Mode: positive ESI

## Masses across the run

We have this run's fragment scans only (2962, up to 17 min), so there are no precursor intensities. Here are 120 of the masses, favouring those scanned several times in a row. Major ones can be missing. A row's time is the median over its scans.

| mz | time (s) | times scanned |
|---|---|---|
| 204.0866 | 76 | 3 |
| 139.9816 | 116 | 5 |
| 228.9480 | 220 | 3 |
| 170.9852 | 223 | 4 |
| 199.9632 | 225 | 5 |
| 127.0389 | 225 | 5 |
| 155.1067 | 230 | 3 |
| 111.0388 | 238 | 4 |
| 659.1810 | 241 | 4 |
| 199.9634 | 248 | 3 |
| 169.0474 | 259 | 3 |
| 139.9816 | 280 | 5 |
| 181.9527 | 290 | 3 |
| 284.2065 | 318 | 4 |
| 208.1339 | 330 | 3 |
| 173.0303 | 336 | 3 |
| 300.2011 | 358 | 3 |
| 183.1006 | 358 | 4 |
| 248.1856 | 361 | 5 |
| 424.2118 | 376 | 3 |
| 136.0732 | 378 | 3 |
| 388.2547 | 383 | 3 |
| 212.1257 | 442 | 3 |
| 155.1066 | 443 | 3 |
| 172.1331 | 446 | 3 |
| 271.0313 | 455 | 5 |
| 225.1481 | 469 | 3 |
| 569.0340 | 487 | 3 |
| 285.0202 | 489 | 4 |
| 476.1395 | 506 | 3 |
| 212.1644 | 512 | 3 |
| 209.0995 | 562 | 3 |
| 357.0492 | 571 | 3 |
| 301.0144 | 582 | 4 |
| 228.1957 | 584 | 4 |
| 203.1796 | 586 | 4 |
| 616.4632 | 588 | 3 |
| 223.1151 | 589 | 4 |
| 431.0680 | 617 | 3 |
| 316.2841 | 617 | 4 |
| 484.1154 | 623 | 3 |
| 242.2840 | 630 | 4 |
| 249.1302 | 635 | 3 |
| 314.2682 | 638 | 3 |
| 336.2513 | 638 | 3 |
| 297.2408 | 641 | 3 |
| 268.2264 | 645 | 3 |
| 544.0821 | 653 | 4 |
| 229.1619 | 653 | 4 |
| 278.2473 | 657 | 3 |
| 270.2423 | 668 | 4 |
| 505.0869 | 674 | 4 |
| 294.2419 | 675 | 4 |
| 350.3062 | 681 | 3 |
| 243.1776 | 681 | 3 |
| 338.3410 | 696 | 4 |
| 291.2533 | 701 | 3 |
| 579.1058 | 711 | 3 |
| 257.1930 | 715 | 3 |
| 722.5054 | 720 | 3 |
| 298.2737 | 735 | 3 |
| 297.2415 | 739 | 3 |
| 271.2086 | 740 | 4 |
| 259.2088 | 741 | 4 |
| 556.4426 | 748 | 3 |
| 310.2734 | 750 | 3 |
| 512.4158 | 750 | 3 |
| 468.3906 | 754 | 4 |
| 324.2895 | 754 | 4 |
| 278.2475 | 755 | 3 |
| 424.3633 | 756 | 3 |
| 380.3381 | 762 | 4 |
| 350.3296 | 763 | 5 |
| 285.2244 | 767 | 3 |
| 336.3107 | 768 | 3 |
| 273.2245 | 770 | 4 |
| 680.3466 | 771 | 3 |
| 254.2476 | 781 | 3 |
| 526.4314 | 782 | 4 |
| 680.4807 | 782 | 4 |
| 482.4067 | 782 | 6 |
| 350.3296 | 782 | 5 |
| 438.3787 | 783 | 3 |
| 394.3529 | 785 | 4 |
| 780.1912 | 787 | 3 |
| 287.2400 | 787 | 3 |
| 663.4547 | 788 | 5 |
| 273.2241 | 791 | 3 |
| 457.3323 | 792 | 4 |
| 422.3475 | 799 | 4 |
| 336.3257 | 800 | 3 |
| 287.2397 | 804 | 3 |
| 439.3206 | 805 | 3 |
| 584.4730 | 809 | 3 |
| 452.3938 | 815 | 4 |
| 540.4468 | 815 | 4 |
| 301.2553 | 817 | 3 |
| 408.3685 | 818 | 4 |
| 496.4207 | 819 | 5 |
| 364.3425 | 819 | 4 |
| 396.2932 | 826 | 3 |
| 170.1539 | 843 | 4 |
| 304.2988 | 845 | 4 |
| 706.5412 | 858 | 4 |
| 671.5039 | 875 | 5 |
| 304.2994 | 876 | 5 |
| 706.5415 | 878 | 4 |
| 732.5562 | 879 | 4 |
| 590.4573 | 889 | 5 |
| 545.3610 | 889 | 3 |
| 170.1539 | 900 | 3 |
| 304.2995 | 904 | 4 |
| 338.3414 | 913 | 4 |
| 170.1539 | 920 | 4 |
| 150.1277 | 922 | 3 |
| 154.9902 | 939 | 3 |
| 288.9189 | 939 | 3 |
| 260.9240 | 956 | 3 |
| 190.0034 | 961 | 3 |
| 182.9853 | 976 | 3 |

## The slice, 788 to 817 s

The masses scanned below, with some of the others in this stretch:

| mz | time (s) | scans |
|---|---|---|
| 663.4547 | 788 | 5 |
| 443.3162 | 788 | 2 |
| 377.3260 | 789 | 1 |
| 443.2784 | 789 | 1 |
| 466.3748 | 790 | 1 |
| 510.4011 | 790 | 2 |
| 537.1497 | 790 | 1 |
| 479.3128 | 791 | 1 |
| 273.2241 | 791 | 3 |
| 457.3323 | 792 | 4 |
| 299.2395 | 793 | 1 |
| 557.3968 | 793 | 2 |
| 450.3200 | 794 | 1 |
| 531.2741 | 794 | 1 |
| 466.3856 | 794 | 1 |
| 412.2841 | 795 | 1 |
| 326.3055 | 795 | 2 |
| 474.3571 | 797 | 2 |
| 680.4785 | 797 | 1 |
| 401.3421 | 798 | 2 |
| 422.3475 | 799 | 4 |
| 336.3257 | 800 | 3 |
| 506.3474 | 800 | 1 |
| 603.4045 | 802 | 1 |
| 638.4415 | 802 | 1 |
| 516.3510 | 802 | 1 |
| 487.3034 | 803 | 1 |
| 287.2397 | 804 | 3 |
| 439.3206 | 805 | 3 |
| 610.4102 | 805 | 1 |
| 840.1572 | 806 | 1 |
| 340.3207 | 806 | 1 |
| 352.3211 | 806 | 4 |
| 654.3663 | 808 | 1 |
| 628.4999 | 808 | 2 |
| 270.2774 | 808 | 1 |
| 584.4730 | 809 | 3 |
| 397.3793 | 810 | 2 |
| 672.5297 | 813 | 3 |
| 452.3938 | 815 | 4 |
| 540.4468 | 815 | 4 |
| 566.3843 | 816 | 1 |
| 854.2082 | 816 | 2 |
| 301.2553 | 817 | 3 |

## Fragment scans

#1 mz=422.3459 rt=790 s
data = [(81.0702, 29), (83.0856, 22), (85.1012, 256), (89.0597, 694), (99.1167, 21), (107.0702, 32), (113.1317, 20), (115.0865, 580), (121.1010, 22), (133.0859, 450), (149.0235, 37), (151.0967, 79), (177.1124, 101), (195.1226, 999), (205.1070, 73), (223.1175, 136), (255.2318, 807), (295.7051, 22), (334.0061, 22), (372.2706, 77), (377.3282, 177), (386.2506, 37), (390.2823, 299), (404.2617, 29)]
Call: Ion C22H48NO6+, likely [M+NH4]+ of C22H44O6; structure open. A better scan would help confirm this.
Chance of each structure for C22H44O6 [M+NH4]+:
- CCCCCCCCCCCCCOCCOCCOCCOCCOC=O (in silico): 10%
- not listed: 90%

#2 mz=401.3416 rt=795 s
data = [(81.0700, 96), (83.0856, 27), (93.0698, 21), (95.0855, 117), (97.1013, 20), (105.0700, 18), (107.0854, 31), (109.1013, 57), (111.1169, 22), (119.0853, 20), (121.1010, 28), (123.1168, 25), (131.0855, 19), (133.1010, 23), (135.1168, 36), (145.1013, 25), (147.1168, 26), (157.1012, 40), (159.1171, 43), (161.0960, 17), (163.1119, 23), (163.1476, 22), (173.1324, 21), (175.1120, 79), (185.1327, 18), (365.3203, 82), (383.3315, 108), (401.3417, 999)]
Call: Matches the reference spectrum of 7-Oxocholesterol. Formula C27H44O2, ion [M+H]+, structure C12CCC3(C)C(C(C)CCCC(C)C)CCC3C1C(=O)C=C1CC(O)CCC12C. Could also be Calcidiol (C=C1CCC(O)CC1=CC=C1CCCC2(C)C1CCC2C(C)CCCC(C)(C)O). Belongs to Lipids and lipid-like molecules > Steroids and steroid derivatives.

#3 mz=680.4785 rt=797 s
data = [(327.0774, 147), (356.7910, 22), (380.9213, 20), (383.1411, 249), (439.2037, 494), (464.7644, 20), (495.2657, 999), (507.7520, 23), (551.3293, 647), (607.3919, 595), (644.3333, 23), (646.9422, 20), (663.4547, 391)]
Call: [M+NH4]+ of C42H63O4P, probably Tris(2,4-di-tert-butylphenyl)phosphate, CC(C)(C)c1ccc(OP(=O)(Oc2ccc(C(C)(C)C)cc2C(C)(C)C)Oc2ccc(C(C)(C)C)cc2C(C)(C)C)c(C(C)(C)C)c1.
Chance of each structure for C42H63O4P [M+NH4]+:
- Tris(2,4-di-tert-butylphenyl)phosphate, CC(C)(C)c1ccc(OP(=O)(Oc2ccc(C(C)(C)C)cc2C(C)(C)C)Oc2ccc(C(C)(C)C)cc2C(C)(C)C)c(C(C)(C)C)c1: 84%
- not listed: 16%

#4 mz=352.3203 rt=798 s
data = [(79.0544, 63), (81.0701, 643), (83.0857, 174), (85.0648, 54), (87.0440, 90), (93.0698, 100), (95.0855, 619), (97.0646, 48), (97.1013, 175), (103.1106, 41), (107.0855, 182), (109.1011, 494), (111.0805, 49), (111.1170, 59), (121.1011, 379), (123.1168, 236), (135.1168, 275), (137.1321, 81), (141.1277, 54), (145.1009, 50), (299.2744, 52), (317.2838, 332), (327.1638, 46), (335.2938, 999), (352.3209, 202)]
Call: Assigned ions: 335.2938 C22H39O2+, 317.2838 C22H37O+, 121.1011 C9H13+, 109.1011 C8H13+, 95.0855 C7H11+, 81.0701 C6H9+. Ion C22H42NO2+, likely [M+NH4]+ of C22H38O2; structure open.

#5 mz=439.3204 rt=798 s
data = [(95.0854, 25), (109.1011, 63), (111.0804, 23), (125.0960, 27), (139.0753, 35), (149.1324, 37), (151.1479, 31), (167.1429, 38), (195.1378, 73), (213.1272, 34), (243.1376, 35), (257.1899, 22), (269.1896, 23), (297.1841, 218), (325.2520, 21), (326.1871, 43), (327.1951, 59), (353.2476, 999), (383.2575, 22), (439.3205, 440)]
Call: Ion formula C29H43O3+; adduct and structure open.

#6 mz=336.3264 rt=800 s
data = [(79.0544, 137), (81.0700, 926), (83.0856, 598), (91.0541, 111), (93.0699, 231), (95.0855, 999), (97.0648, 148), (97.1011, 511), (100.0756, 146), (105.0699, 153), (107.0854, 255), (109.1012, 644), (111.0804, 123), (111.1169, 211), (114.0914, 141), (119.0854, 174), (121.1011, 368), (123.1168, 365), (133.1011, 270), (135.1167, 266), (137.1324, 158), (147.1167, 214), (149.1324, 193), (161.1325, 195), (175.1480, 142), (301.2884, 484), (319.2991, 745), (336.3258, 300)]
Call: Ion C22H42NO+, likely [M+H]+ of C22H41NO; structure open.

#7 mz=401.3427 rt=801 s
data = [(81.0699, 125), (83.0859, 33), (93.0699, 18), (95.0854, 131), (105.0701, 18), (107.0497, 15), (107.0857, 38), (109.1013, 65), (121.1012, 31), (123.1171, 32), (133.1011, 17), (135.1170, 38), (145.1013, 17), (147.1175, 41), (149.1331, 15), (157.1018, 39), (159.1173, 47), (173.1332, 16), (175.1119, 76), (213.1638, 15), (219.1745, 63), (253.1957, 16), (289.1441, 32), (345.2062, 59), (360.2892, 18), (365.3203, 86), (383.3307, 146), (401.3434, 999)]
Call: C27H44O2, [M+H]+: 7-Oxocholesterol or an isomer (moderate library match). CC(C)CCCC(C)C1CCC2C3C(=O)C=C4CC(O)CCC4(C)C3CCC12C The spectrum does not separate it from Calcidiol (C=C1CCC(O)CC1=CC=C1CCCC2(C)C1CCC2C(C)CCCC(C)(C)O).

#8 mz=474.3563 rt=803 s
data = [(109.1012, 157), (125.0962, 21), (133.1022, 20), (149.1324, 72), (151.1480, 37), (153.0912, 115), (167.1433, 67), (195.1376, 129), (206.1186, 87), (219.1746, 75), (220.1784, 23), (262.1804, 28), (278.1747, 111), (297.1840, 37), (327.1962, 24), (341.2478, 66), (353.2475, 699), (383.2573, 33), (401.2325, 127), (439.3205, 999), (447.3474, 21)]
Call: Ion C29H48NO4+, likely [M+NH4]+ of C29H44O4; structure open.

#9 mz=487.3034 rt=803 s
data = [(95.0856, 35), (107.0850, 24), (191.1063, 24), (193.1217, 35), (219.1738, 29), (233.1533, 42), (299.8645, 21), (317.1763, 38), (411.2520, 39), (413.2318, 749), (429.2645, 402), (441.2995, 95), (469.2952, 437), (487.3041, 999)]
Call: Ion formula C29H43O6+; adduct and structure open.

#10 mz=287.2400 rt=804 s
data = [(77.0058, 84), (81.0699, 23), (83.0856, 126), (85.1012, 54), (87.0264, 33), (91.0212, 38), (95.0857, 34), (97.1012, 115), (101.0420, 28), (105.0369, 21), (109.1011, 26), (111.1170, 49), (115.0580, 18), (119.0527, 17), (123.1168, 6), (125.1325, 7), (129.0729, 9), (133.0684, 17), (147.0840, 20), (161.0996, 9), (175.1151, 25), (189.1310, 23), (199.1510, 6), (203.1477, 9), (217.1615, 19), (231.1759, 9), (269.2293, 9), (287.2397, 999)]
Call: Peaks explained: 111.1170 C8H15+, 97.1012 C7H13+, 91.0212 C3H7OS+, 85.1012 C6H13+, 83.0856 C6H11+, 77.0058 C2H5OS+. Ion C17H35OS+, likely [M+H]+ of C17H34OS; structure open.

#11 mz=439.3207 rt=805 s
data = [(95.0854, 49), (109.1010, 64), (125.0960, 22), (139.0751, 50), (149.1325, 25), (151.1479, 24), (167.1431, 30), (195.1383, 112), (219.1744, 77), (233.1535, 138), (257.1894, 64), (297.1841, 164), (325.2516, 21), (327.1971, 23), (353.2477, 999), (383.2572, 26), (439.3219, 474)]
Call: Ion formula C29H43O3+; adduct and structure open.

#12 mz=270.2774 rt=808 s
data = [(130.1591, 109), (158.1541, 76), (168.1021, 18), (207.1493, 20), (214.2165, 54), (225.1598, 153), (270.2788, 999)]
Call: Ion C17H36NO+, likely [M+H]+ of C17H35NO; structure open. Class: Fatty Acyls.
Chance of each structure for C17H35NO [M+H]+:
- N,N-dibutylnonanamide, CCCCCCCCC(=O)N(CCCC)CCCC: 7%
- N-octylnonanamide, CCCCCCCCNC(=O)CCCCCCCC: 5%
- 7-methyl-N-octyloctanamide, CCCCCCCCNC(=O)CCCCCC(C)C: 4%
- not listed: 84%

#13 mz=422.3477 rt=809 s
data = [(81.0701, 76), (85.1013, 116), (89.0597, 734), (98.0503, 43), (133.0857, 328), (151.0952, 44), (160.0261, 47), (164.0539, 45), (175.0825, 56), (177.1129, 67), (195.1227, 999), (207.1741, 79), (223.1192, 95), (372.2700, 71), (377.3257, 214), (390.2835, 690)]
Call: Ion C22H48NO6+, likely [M+NH4]+ of C22H44O6; structure open. Class: Carboxylic acids and derivatives.
Chance of each structure for C22H44O6 [M+NH4]+:
- CCCCCCCCCCCCCOCCOCCOCCOCCOC=O (in silico): 12%
- not listed: 88%

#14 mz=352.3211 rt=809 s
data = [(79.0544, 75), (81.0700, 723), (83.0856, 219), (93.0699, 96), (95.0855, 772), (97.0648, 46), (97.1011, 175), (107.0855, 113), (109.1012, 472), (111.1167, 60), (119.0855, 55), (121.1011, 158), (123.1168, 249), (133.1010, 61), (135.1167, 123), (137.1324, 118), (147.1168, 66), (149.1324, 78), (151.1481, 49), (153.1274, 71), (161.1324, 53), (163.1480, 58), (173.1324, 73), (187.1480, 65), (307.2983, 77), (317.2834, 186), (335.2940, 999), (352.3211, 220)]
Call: Ion formula C22H42NO2+; adduct and structure open.

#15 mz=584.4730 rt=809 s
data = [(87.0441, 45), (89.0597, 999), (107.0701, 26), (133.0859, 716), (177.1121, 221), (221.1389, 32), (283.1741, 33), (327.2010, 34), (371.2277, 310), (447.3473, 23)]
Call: Tentatively CCCCCCCCCCCCCCOCCOCCOCCOCCOCCOCCOCCOCCO or a related isomer (C30H62O9, [M+NH4]+). Class: Organooxygen compounds.

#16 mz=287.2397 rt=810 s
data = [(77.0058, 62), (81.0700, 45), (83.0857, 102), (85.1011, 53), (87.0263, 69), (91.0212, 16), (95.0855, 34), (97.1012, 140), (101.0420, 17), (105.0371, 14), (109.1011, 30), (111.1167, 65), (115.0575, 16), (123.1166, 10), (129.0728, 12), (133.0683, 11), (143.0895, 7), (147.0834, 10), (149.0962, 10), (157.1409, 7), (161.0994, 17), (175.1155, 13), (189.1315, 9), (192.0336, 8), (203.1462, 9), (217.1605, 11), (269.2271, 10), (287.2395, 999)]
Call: Ion C17H35OS+, likely [M+H]+ of C17H34OS; structure open.

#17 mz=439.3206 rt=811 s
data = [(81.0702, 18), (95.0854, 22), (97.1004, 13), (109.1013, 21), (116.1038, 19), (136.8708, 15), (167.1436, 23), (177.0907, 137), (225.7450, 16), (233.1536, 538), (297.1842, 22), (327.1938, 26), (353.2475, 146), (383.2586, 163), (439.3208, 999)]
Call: Ion C29H43O3+, likely [M+H]+ of C29H42O3; structure open.

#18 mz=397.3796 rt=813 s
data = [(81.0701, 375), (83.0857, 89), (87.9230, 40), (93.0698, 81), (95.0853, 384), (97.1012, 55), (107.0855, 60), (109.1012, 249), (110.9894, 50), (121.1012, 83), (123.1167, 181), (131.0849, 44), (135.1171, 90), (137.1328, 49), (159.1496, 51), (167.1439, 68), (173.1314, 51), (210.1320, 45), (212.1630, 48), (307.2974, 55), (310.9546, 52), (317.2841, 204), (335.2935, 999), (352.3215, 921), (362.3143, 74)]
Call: Ranked ion formulas (unconfirmed): C24H49N2O2+, score 0.11. Precursor loses C2H7N to 352.3215. Small ions: 135.1171 C10H15+, 123.1167 C9H15+, 109.1012 C8H13+, 95.0853 C7H11+, 81.0701 C6H9+.

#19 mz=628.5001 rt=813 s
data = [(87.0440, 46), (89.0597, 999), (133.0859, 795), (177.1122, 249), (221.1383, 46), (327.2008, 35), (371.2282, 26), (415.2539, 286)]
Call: Tentatively CCCCCCCCCCCCCCOCCOCCOCCOCCOCCOCCOCCOCCOCCO or a related isomer (C32H66O10, [M+NH4]+).

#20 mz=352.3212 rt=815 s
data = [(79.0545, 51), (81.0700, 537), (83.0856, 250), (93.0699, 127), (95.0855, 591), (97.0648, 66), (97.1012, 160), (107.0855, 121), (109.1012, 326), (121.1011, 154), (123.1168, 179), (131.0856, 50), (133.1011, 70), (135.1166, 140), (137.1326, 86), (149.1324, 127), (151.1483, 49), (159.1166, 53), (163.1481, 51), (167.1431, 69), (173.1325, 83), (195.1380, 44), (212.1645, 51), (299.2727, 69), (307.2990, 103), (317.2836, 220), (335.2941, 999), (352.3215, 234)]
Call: Fragment formulas: 335.2941 C22H39O2+, 317.2836 C22H37O+, 109.1012 C8H13+, 95.0855 C7H11+, 83.0856 C6H11+, 81.0700 C6H9+. Ion formula C22H42NO2+; adduct and structure open.

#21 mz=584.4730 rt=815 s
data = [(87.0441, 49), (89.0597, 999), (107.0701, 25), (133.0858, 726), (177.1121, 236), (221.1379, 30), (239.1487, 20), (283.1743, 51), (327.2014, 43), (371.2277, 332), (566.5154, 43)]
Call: Tentatively CCCCCCCCCCCCCCOCCOCCOCCOCCOCCOCCOCCOCCO or a related isomer (C30H62O9, [M+NH4]+). Class: Organooxygen compounds.

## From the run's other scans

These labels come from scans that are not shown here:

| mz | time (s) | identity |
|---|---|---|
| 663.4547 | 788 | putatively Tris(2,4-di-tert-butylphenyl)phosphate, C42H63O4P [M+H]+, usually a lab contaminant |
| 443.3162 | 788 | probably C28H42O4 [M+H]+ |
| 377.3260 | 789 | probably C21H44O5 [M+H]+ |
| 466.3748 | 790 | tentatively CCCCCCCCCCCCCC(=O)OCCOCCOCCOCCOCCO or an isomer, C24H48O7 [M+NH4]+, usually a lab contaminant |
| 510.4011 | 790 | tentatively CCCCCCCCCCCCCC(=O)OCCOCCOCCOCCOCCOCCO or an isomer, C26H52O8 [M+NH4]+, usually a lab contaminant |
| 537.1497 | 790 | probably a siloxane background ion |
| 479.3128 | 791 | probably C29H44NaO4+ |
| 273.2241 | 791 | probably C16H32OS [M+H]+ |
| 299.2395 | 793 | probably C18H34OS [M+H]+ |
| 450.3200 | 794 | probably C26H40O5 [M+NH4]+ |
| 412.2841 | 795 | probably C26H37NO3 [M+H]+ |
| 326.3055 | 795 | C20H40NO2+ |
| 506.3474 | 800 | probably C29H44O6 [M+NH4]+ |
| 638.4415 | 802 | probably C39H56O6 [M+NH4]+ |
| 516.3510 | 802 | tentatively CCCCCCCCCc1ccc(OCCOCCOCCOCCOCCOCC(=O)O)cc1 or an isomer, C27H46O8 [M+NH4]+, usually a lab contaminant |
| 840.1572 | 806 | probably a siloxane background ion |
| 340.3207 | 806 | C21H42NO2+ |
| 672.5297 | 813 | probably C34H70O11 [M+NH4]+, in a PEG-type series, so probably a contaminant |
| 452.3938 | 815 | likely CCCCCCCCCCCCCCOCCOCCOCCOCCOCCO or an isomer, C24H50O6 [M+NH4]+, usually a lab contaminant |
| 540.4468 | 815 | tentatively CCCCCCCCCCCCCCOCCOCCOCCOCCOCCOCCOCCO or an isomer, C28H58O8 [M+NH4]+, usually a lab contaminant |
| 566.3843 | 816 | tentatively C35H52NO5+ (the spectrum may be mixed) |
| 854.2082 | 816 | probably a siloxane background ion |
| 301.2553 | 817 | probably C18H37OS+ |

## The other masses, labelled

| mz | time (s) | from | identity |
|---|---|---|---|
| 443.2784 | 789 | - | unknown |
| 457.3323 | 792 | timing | probably [M+H]+ of the molecule that gives 474.3571 (C29H44O4) |
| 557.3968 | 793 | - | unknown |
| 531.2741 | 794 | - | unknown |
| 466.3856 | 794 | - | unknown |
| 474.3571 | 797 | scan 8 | probably C29H44O4 [M+NH4]+ |
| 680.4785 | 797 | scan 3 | likely Tris(2,4-di-tert-butylphenyl)phosphate, C42H63O4P [M+NH4]+, usually a lab contaminant |
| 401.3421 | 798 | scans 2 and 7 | putatively 7-Oxocholesterol or an isomer, C27H44O2 [M+H]+ |
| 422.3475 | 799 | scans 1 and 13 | probably C22H44O6 [M+NH4]+ |
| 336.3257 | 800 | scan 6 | probably C22H41NO [M+H]+ |
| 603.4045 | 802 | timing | probably [M+H-H2O]+ of the molecule that gives 638.4415 (C39H56O6) |
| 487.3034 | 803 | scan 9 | C29H43O6+ |
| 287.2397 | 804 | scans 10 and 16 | probably C17H34OS [M+H]+ |
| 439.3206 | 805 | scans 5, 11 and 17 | probably C29H42O3 [M+H]+ |
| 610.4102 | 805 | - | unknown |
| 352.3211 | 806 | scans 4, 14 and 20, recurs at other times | probably C22H38O2 [M+NH4]+ (perhaps background, or a peak's tail) |
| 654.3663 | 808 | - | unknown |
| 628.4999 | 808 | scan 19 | tentatively CCCCCCCCCCCCCCOCCOCCOCCOCCOCCOCCOCCOCCOCCO or an isomer, C32H66O10 [M+NH4]+, usually a lab contaminant |
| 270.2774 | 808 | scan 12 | probably C17H35NO [M+H]+ |
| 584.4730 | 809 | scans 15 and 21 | tentatively CCCCCCCCCCCCCCOCCOCCOCCOCCOCCOCCOCCOCCO or an isomer, C30H62O9 [M+NH4]+, usually a lab contaminant |
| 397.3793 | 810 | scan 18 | unknown |

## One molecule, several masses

- At 797 s, 2 masses probably come from one molecule, C29H44O4: 474.3571 [M+NH4]+ and 457.3323 [M+H]+.
- At 802 s, 2 masses probably come from one molecule, C39H56O6: 638.4415 [M+NH4]+ and 603.4045 [M+H-H2O]+.